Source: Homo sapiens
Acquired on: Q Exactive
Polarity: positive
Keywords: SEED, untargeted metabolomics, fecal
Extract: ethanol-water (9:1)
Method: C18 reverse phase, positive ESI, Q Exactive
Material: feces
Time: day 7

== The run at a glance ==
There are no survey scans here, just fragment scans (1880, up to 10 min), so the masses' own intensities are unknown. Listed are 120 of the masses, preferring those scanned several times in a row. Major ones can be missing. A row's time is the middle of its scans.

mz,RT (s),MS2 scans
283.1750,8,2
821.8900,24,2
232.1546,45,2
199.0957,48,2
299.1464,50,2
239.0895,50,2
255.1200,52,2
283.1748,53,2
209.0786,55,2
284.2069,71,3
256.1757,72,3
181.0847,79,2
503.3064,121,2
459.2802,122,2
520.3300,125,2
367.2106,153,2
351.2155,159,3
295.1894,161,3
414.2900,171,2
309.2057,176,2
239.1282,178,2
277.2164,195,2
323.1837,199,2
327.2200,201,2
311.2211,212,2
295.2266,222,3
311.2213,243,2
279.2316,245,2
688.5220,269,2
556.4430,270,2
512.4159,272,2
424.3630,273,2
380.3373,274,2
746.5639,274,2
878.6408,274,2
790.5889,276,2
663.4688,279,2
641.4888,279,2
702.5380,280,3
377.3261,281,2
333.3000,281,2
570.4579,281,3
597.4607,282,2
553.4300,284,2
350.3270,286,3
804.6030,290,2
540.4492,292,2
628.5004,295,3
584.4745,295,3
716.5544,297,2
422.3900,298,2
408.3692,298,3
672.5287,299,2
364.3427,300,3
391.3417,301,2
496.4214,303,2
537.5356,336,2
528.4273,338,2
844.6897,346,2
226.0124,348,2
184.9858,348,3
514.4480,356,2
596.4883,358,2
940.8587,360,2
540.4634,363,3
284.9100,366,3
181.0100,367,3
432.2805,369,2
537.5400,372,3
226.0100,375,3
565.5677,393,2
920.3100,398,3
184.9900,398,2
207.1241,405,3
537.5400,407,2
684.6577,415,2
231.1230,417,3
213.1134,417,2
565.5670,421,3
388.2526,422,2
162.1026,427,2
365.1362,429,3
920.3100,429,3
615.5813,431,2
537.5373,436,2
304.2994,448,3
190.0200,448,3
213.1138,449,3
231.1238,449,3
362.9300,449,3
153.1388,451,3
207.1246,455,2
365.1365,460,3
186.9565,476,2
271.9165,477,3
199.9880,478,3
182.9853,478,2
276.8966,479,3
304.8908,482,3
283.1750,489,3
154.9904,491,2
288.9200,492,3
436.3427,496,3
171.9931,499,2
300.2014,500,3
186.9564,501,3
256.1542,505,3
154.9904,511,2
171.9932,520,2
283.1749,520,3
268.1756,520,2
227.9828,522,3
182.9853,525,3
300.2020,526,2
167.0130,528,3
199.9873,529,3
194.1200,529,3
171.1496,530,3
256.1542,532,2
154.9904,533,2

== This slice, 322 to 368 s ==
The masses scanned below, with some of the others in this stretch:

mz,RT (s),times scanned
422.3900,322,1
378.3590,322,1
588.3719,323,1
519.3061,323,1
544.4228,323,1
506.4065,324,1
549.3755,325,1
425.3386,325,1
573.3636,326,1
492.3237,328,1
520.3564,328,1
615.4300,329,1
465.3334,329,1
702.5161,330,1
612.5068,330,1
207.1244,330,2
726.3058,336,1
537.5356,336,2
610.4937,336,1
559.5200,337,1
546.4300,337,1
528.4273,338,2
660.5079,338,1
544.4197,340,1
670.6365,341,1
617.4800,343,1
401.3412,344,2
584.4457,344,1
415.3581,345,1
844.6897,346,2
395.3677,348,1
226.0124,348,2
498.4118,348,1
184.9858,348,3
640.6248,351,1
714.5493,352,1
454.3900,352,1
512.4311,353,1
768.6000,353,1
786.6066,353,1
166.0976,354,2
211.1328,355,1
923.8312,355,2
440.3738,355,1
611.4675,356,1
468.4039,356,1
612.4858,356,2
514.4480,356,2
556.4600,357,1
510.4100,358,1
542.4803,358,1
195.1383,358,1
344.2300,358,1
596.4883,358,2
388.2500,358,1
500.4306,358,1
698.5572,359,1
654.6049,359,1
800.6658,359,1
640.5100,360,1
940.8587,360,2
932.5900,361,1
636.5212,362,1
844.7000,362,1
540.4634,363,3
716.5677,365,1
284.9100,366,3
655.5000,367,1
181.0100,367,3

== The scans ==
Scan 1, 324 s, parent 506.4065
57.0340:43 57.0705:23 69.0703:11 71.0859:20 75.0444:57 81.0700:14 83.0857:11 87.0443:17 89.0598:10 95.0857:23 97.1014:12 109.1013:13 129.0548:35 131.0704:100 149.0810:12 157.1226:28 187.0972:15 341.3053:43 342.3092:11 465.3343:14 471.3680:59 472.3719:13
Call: Ion C27H56NO7+, likely [M+NH4]+ of C27H52O7; structure open. (p = 0.87). Class: Glycerolipids. A better scan would help confirm this.
Annotated peaks: 57.0340: C3H5O+; 57.0705: C4H9+; 69.0703: C5H9+; 71.0859: C5H11+; 75.0444: C3H7O2+; 81.0700: C6H9+; 83.0857: C6H11+; 87.0443: C4H7O2+; 95.0857: C7H11+; 97.1014: C7H13+; 109.1013: C8H13+; 129.0548: C6H9O3+; 131.0704: C6H11O3+; 149.0810: C6H13O4+; 157.1226: C9H17O2+; 187.0972: C9H15O4+; 341.3053: C21H41O3+ (C6H15NO4 lost); 471.3680: C27H51O6+ (H2O + NH3 lost)

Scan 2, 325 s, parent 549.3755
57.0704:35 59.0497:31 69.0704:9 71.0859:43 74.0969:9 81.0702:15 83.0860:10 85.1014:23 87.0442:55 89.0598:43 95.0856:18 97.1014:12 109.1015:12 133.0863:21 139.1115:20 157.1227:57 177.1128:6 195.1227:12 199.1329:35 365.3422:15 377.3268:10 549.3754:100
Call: Ion formula probably C30H54NaO7+.
Annotated peaks: 57.0704: C4H9+; 59.0497: C3H7O+; 69.0704: C5H9+; 71.0859: C5H11+; 81.0702: C6H9+; 83.0860: C6H11+; 85.1014: C6H13+; 87.0442: C4H7O2+; 95.0856: C7H11+; 97.1014: C7H13+; 109.1015: C8H13+; 139.1115: C9H15O+; 157.1227: C9H17O2+; 195.1227: C8H19O5+; 199.1329: C11H19O3+; 365.3422: C24H45O2+ (C6H9NaO5 lost); 377.3268: C21H45O5+ (C9H9NaO2 lost); 549.3754: C30H54NaO7+ (precursor)

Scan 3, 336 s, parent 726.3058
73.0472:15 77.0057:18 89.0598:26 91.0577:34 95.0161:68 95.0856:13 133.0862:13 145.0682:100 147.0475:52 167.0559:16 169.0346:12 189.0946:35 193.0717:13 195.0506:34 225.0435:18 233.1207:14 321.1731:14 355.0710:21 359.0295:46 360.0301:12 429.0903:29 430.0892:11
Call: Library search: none. No formula scored well. By mass alone: 95.0856 C7H11+, 89.0598 C4H9O2+.

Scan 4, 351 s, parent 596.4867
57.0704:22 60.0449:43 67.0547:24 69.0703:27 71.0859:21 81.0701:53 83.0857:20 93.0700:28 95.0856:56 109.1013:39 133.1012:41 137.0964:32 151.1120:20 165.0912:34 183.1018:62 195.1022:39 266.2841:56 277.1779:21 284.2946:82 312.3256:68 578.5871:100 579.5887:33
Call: Ion formula C35H66NO6+; adduct and structure open. A better scan would help confirm this. (p = 0.94).
Annotated peaks: 57.0704: C4H9+; 67.0547: C5H7+; 69.0703: C5H9+; 71.0859: C5H11+; 81.0701: C6H9+; 83.0857: C6H11+; 93.0700: C7H9+; 95.0856: C7H11+; 109.1013: C8H13+; 133.1012: C10H13+; 137.0964: C9H13O+; 151.1120: C10H15O+; 165.0912: C10H13O2+; 183.1018: C10H15O3+; 195.1022: C11H15O3+; 266.2841: C18H36N+; 284.2946: C18H38NO+; 312.3256: C20H42NO+

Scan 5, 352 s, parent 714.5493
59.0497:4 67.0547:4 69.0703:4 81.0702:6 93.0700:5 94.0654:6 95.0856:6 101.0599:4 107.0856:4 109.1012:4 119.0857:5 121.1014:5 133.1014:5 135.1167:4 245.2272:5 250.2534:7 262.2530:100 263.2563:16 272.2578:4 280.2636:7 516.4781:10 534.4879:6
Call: Tentatively the lipid HexCer 34:2;O3 (C40H75NO9, [M+H]+). (p = 0.66).
Annotated peaks: 59.0497: C3H7O+; 67.0547: C5H7+; 69.0703: C5H9+; 81.0702: C6H9+; 93.0700: C7H9+; 94.0654: C6H8N+; 95.0856: C7H11+; 101.0599: C5H9O2+; 107.0856: C8H11+; 119.0857: C9H11+; 121.1014: C9H13+; 133.1014: C10H13+; 245.2272: C18H29+; 250.2534: C17H32N+; 262.2530: C18H32N+; 280.2636: C18H34NO+; 516.4781: C34H62NO2+ (C6H14O7 lost); 534.4879: C34H64NO3+ (C6H12O6 lost)

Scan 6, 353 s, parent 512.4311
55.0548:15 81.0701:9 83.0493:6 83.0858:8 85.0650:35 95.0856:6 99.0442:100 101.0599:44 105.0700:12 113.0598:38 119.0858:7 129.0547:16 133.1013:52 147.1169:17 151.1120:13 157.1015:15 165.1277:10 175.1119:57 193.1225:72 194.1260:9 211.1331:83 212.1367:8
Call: Ion C30H58NO5+, likely [M+NH4]+ of C30H54O5; structure open. (p = 0.78).
Annotated peaks: 55.0548: C4H7+; 81.0701: C6H9+; 83.0493: C5H7O+; 83.0858: C6H11+; 85.0650: C5H9O+; 95.0856: C7H11+; 99.0442: C5H7O2+; 101.0599: C5H9O2+; 105.0700: C8H9+; 113.0598: C6H9O2+; 119.0858: C9H11+; 129.0547: C6H9O3+; 133.1013: C10H13+; 147.1169: C11H15+; 151.1120: C10H15O+; 157.1015: C12H13+; 165.1277: C11H17O+; 175.1119: C12H15O+; 193.1225: C12H17O2+; 211.1331: C12H19O3+

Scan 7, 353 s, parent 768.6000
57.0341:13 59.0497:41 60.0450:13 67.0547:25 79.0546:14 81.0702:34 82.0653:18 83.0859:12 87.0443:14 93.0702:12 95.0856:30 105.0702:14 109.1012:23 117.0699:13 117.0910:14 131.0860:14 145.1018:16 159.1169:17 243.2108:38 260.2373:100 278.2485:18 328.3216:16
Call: Tentatively the lipid HexCer 38:3;O3 (C44H81NO9, [M+H]+). (p = 0.86).
Annotated peaks: 57.0341: C3H5O+; 59.0497: C3H7O+; 60.0450: C2H6NO+; 67.0547: C5H7+; 79.0546: C6H7+; 81.0702: C6H9+; 82.0653: C5H8N+; 83.0859: C6H11+; 87.0443: C4H7O2+; 93.0702: C7H9+; 95.0856: C7H11+; 105.0702: C8H9+; 109.1012: C8H13+; 117.0699: C9H9+; 117.0910: C6H13O2+; 131.0860: C10H11+; 145.1018: C11H13+; 159.1169: C12H15+; 243.2108: C18H27+; 260.2373: C18H30N+; 278.2485: C18H32NO+; 328.3216: C20H42NO2+

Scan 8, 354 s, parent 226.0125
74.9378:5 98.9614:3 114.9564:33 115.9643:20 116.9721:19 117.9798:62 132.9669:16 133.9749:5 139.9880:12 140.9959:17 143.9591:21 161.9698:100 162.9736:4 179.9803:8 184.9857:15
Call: Reads as inorganic or metal-containing ion. (p = 0.80)

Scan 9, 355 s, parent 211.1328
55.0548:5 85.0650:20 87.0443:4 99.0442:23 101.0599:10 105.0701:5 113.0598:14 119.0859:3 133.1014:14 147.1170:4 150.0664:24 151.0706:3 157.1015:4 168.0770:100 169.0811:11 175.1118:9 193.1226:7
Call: Ion C12H19O3+, likely [M+H]+ of C12H18O3; structure open.

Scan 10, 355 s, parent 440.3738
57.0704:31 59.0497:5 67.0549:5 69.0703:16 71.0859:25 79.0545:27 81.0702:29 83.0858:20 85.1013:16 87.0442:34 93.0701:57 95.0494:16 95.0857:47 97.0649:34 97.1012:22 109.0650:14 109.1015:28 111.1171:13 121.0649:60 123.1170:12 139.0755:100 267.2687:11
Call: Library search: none. Formula candidates: C26H50NO4+ 0.80. If right, neutral C26H49NO4, [M+H]+. Under C26H50NO4+: peaks explained: 267.2687 C18H35O+, 139.0755 C8H11O2+, 123.1170 C9H15+, 121.0649 C8H9O+, 111.1171 C8H15+, 109.1015 C8H13+, 109.0650 C7H9O+, 97.1012 C7H13+, 97.0649 C6H9O+, 95.0857 C7H11+, 95.0494 C6H7O+, 93.0701 C7H9+, 87.0442 C4H7O2+, 85.1013 C6H13+, 83.0858 C6H11+, 81.0702 C6H9+, 79.0545 C6H7+, 71.0859 C5H11+, 69.0703 C5H9+, 67.0549 C5H7+, 59.0497 C3H7O+, 57.0704 C4H9+.

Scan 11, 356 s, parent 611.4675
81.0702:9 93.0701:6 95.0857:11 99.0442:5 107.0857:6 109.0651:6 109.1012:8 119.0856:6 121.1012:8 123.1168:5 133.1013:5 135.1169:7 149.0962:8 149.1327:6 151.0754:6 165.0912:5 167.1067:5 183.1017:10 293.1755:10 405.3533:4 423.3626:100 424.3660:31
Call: Ion formula probably C39H63O5+. The call may need more than this one scan. (p = 0.52).
Annotated peaks: 81.0702: C6H9+; 93.0701: C7H9+; 95.0857: C7H11+; 99.0442: C5H7O2+; 107.0857: C8H11+; 109.0651: C7H9O+; 109.1012: C8H13+; 119.0856: C9H11+; 121.1012: C9H13+; 123.1168: C9H15+; 133.1013: C10H13+; 135.1169: C10H15+; 149.0962: C10H13O+; 149.1327: C11H17+; 151.0754: C9H11O2+; 165.0912: C10H13O2+; 167.1067: C10H15O2+; 183.1017: C10H15O3+; 293.1755: C17H25O4+; 405.3533: C30H45+; 423.3626: C30H47O+ (C9H16O4 lost)

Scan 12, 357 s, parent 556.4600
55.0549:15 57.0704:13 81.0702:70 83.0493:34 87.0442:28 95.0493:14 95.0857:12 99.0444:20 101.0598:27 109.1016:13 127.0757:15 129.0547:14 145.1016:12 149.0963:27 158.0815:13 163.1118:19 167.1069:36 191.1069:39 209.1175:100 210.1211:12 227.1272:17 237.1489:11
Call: Ion C32H62NO6+, likely [M+NH4]+ of C32H58O6; structure open. (p = 0.83).
Annotated peaks: 55.0549: C4H7+; 57.0704: C4H9+; 81.0702: C6H9+; 83.0493: C5H7O+; 87.0442: C4H7O2+; 95.0493: C6H7O+; 95.0857: C7H11+; 99.0444: C5H7O2+; 101.0598: C5H9O2+; 109.1016: C8H13+; 127.0757: C7H11O2+; 129.0547: C6H9O3+; 145.1016: C11H13+; 149.0963: C10H13O+; 158.0815: C7H12NO3+; 163.1118: C11H15O+; 167.1069: C10H15O2+; 191.1069: C12H15O2+; 209.1175: C12H17O3+; 227.1272: C12H19O4+; 237.1489: C14H21O3+

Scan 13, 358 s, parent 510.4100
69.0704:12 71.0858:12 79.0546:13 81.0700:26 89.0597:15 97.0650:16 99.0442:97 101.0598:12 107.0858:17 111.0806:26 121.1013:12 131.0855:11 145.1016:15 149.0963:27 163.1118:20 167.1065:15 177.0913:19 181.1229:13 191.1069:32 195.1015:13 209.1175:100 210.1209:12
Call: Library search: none. No formula scored well. By mass alone: 145.1016 C11H13+, 131.0855 C10H11+, 121.1013 C9H13+, 107.0858 C8H11+, 89.0597 C4H9O2+, 81.0700 C6H9+, 79.0546 C6H7+, 71.0858 C5H11+, 69.0704 C5H9+.

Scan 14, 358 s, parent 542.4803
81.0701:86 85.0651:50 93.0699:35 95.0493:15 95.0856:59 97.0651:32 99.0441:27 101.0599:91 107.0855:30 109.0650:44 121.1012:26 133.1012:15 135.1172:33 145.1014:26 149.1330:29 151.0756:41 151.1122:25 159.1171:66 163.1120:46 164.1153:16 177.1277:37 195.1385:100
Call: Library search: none. Formula candidates: C32H64NO5+ 0.56. Under C32H64NO5+: fragments: 195.1385 C12H19O2+, 177.1277 C12H17O+, 163.1120 C11H15O+, 159.1171 C12H15+, 151.1122 C10H15O+, 151.0756 C9H11O2+, 149.1330 C11H17+, 145.1014 C11H13+, 135.1172 C10H15+, 133.1012 C10H13+, 121.1012 C9H13+, 109.0650 C7H9O+, 107.0855 C8H11+, 101.0599 C5H9O2+, 99.0441 C5H7O2+, 97.0651 C6H9O+, 95.0856 C7H11+, 95.0493 C6H7O+, 93.0699 C7H9+, 85.0651 C5H9O+, 81.0701 C6H9+.

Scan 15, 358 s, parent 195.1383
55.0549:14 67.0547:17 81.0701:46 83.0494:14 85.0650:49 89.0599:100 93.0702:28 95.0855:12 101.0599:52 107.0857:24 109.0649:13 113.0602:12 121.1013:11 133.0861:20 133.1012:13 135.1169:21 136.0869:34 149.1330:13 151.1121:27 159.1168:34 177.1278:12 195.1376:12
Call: Ion C12H19O2+, likely [M+H]+ of C12H18O2; structure open. (p = 0.75).
Annotated peaks: 55.0549: C4H7+ (C8H12O2 lost); 67.0547: C5H7+ (C7H12O2 lost); 81.0701: C6H9+ (C6H10O2 lost); 83.0494: C5H7O+ (C7H12O lost); 85.0650: C5H9O+ (C7H10O lost); 93.0702: C7H9+ (C5H10O2 lost); 95.0855: C7H11+ (C5H8O2 lost); 101.0599: C5H9O2+ (C7H10 lost); 107.0857: C8H11+ (C4H8O2 lost); 109.0649: C7H9O+ (C5H10O lost); 113.0602: C6H9O2+ (C6H10 lost); 121.1013: C9H13+ (C3H6O2 lost); 133.1012: C10H13+ (C2H6O2 lost); 135.1169: C10H15+ (C2H4O2 lost); 149.1330: C11H17+ (CH2O2 lost); 151.1121: C10H15O+ (C2H4O lost); 159.1168: C12H15+ (2 H2O lost); 177.1278: C12H17O+ (H2O lost); 195.1376: C12H19O2+ (precursor)

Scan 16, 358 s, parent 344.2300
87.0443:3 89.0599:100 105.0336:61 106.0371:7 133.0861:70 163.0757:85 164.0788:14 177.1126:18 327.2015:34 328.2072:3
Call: Likely heptaethylene glycol, OCCOCCOCCOCCOCCOCCOCCO (C14H30O8, [M+NH4]+). (p = 0.89). Class: Organooxygen compounds.
Annotated peaks: 89.0599: C4H9O2+; 105.0336: C7H5O+; 133.0861: C6H13O3+; 163.0757: C10H11O2+; 177.1126: C8H17O4+; 327.2015: C14H31O8+ (NH3 lost)
Candidates for C14H30O8 [M+NH4]+, with the chance of each: heptaethylene glycol, OCCOCCOCCOCCOCCOCCOCCO 0.89; other 0.11

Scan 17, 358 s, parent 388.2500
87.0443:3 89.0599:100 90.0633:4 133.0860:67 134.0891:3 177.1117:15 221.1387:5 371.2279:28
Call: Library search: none. Formula candidates: C20H38NO4S+ 0.13. By mass alone: 89.0599 C4H9O2+.

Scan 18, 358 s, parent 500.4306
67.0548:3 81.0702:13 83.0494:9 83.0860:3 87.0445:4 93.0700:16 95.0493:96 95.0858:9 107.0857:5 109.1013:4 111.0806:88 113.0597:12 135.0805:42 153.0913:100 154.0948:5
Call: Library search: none. Formula candidates: C29H58NO5+ 0.81. Under C29H58NO5+: peaks explained: 153.0913 C9H13O2+, 135.0805 C9H11O+, 113.0597 C6H9O2+, 111.0806 C7H11O+, 107.0857 C8H11+, 95.0858 C7H11+, 95.0493 C6H7O+, 93.0700 C7H9+, 87.0445 C4H7O2+, 83.0494 C5H7O+, 81.0702 C6H9+.

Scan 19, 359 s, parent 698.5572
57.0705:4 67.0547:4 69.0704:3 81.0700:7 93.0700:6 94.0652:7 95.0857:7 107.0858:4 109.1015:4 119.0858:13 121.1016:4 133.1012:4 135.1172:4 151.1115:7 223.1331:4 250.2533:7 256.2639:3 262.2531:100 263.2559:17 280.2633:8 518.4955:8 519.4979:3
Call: Tentatively the lipid HexCer 34:2;O2 (C40H75NO8, [M+H]+). (p = 0.66).
Annotated peaks: 67.0547: C5H7+; 81.0700: C6H9+; 93.0700: C7H9+; 94.0652: C6H8N+; 95.0857: C7H11+; 109.1015: C8H13+; 119.0858: C9H11+; 121.1016: C9H13+; 133.1012: C10H13+; 151.1115: C10H15O+; 223.1331: C13H19O3+; 250.2533: C17H32N+; 262.2531: C18H32N+; 280.2633: C18H34NO+; 518.4955: C34H64NO2+ (C6H12O6 lost)

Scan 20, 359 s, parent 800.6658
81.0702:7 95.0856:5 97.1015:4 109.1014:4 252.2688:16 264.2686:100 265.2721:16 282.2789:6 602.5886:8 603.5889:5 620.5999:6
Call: Ion formula probably C46H90NO9+. (p = 0.81).
Annotated peaks: 81.0702: C6H9+; 95.0856: C7H11+; 97.1015: C7H13+; 252.2688: C17H34N+; 264.2686: C18H34N+; 282.2789: C18H36NO+; 602.5886: C40H76NO2+ (C6H14O7 lost); 603.5889: C44H75+; 620.5999: C40H78NO3+ (C6H12O6 lost)

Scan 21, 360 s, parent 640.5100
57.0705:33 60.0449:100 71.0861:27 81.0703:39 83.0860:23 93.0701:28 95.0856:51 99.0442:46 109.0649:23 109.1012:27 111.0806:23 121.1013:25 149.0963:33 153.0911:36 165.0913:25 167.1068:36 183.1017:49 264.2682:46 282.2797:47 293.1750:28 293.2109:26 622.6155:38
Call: Ion formula probably C37H70NO7+. A better scan would help confirm this. (p = 0.56).
Annotated peaks: 57.0705: C4H9+; 71.0861: C5H11+; 81.0703: C6H9+; 83.0860: C6H11+; 93.0701: C7H9+; 95.0856: C7H11+; 99.0442: C5H7O2+; 109.0649: C7H9O+; 109.1012: C8H13+; 111.0806: C7H11O+; 121.1013: C9H13+; 149.0963: C10H13O+; 153.0911: C9H13O2+; 165.0913: C10H13O2+; 167.1068: C10H15O2+; 183.1017: C10H15O3+; 264.2682: C18H34N+; 282.2797: C18H36NO+; 293.1750: C17H25O4+; 293.2109: C18H29O3+

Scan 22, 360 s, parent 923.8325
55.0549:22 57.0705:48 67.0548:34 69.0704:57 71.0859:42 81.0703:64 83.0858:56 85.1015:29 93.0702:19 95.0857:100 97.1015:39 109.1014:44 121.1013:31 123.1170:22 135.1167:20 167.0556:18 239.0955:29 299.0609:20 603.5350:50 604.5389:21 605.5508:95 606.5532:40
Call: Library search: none. No formula scored well. By mass alone: 135.1167 C10H15+, 123.1170 C9H15+, 121.1013 C9H13+, 109.1014 C8H13+, 97.1015 C7H13+, 95.0857 C7H11+, 93.0702 C7H9+, 85.1015 C6H13+, 83.0858 C6H11+, 81.0703 C6H9+, 71.0859 C5H11+, 69.0704 C5H9+, 67.0548 C5H7+, 57.0705 C4H9+, 55.0549 C4H7+.

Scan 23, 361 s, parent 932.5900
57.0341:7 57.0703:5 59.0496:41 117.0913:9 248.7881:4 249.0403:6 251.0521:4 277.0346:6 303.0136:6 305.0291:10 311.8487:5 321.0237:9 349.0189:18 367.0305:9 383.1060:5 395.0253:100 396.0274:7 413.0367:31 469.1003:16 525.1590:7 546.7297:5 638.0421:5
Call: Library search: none. No formula scored well. By mass alone: 59.0496 C3H7O+, 57.0703 C4H9+, 57.0341 C3H5O+.

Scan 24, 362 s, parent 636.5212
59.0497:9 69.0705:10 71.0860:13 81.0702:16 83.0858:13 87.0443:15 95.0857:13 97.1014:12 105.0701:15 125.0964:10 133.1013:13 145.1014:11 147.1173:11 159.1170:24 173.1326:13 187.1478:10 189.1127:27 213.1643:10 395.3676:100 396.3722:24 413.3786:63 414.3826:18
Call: Ion formula probably C38H70NO6+. (p = 0.81).
Annotated peaks: 59.0497: C3H7O+; 69.0705: C5H9+; 71.0860: C5H11+; 81.0702: C6H9+; 83.0858: C6H11+; 87.0443: C4H7O2+; 95.0857: C7H11+; 97.1014: C7H13+; 105.0701: C8H9+; 125.0964: C8H13O+; 133.1013: C10H13+; 145.1014: C11H13+; 147.1173: C11H15+; 159.1170: C12H15+; 173.1326: C13H17+; 187.1478: C14H19+; 189.1127: C9H17O4+; 213.1643: C16H21+; 413.3786: C29H49O+

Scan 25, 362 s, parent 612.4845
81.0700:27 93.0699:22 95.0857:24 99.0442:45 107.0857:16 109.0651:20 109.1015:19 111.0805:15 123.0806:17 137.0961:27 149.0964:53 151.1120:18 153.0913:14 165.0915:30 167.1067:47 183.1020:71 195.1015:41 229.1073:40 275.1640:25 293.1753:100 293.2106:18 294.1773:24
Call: Ion formula probably C35H66NO7+. (p = 0.58).
Annotated peaks: 81.0700: C6H9+; 93.0699: C7H9+; 95.0857: C7H11+; 99.0442: C5H7O2+; 107.0857: C8H11+; 109.0651: C7H9O+; 109.1015: C8H13+; 111.0805: C7H11O+; 123.0806: C8H11O+; 137.0961: C9H13O+; 149.0964: C10H13O+; 151.1120: C10H15O+; 153.0913: C9H13O2+; 165.0915: C10H13O2+; 167.1067: C10H15O2+; 183.1020: C10H15O3+; 195.1015: C11H15O3+; 229.1073: C11H17O5+; 275.1640: C17H23O3+; 293.1753: C17H25O4+; 293.2106: C18H29O3+

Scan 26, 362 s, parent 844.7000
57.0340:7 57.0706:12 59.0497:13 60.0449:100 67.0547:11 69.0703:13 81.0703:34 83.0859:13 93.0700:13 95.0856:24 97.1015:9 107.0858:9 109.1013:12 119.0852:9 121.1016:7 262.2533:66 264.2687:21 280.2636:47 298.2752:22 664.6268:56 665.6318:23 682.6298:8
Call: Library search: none. No formula scored well. By mass alone: 121.1016 C9H13+, 119.0852 C9H11+, 109.1013 C8H13+, 107.0858 C8H11+, 97.1015 C7H13+, 95.0856 C7H11+, 93.0700 C7H9+, 83.0859 C6H11+, 81.0703 C6H9+, 69.0703 C5H9+, 67.0547 C5H7+, 60.0449 C2H6NO+, 59.0497 C3H7O+, 57.0706 C4H9+, 57.0340 C3H5O+.

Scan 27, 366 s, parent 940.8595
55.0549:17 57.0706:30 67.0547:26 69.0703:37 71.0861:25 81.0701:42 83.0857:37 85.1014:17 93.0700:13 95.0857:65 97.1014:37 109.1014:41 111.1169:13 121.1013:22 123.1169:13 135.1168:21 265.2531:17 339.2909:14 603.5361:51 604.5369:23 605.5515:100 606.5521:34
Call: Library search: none. No formula scored well. By mass alone: 135.1168 C10H15+, 123.1169 C9H15+, 121.1013 C9H13+, 111.1169 C8H15+, 109.1014 C8H13+, 97.1014 C7H13+, 95.0857 C7H11+, 93.0700 C7H9+, 85.1014 C6H13+, 83.0857 C6H11+, 81.0701 C6H9+, 71.0861 C5H11+, 69.0703 C5H9+, 67.0547 C5H7+, 57.0706 C4H9+, 55.0549 C4H7+.

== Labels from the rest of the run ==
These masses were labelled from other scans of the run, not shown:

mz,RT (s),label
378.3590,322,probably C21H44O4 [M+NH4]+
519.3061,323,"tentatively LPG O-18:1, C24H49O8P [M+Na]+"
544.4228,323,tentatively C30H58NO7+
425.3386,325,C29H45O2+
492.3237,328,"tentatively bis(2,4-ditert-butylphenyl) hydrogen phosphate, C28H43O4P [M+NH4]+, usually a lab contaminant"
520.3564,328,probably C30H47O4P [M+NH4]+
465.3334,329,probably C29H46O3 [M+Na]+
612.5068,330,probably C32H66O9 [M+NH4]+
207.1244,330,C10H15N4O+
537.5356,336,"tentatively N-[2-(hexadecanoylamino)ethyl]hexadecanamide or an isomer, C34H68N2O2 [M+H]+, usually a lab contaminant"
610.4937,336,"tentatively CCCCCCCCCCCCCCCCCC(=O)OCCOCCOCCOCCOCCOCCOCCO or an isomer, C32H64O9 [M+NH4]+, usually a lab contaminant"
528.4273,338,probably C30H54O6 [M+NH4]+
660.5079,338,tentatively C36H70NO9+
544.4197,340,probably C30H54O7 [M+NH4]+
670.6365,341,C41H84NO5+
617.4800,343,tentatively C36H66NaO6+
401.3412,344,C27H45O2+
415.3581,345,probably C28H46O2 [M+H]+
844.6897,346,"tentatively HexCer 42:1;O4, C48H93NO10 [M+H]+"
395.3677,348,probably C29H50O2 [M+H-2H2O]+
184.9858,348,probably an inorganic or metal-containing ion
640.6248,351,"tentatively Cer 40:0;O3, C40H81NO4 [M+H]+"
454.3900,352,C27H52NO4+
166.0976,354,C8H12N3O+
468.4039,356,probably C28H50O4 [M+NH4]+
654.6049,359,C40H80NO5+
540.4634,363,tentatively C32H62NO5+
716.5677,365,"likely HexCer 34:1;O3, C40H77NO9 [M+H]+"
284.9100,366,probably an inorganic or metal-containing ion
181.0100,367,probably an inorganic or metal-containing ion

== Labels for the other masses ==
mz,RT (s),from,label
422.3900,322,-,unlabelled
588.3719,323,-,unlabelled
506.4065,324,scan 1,probably C27H52O7 [M+NH4]+
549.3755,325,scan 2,tentatively C30H54NaO7+
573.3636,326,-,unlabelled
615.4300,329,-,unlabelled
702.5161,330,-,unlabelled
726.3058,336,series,"likely an ethoxylated polymer, one of a series 44.026 Da apart in neutral mass"
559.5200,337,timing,"probably [M+Na]+ of the molecule that gives 537.5356 (tentatively N-[2-(hexadecanoylamino)ethyl]hexadecanamide or an isomer), usually a lab contaminant"
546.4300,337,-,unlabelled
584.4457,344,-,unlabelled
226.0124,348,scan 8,probably an inorganic or metal-containing ion
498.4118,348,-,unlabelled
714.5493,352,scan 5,"tentatively HexCer 34:2;O3, C40H75NO9 [M+H]+"
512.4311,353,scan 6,probably C30H54O5 [M+NH4]+
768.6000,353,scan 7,"tentatively HexCer 38:3;O3, C44H81NO9 [M+H]+"
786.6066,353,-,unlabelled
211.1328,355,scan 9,probably C12H18O3 [M+H]+
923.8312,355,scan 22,unlabelled
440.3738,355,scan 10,unlabelled
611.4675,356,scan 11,tentatively C39H63O5+
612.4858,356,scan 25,tentatively C35H66NO7+
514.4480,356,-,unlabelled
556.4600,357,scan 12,probably C32H58O6 [M+NH4]+
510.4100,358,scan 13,unlabelled
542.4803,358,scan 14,unlabelled
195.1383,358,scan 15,probably C12H18O2 [M+H]+
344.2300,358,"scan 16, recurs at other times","likely heptaethylene glycol, C14H30O8 [M+NH4]+, usually a lab contaminant (perhaps background, or a peak's tail)"
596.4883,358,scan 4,probably C35H66NO6+
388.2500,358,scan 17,unlabelled
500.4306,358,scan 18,unlabelled
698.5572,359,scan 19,"tentatively HexCer 34:2;O2, C40H75NO8 [M+H]+"
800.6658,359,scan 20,tentatively C46H90NO9+
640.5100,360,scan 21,tentatively C37H70NO7+
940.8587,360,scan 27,unlabelled
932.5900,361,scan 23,unlabelled
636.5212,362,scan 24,tentatively C38H70NO6+
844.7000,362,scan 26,unlabelled
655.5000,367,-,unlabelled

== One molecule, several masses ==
- At 336 s, 2 masses probably come from one molecule, tentatively N-[2-(hexadecanoylamino)ethyl]hexadecanamide or an isomer (C34H68N2O2), usually a lab contaminant: 537.5356 [M+H]+ and 559.5200 [M+Na]+.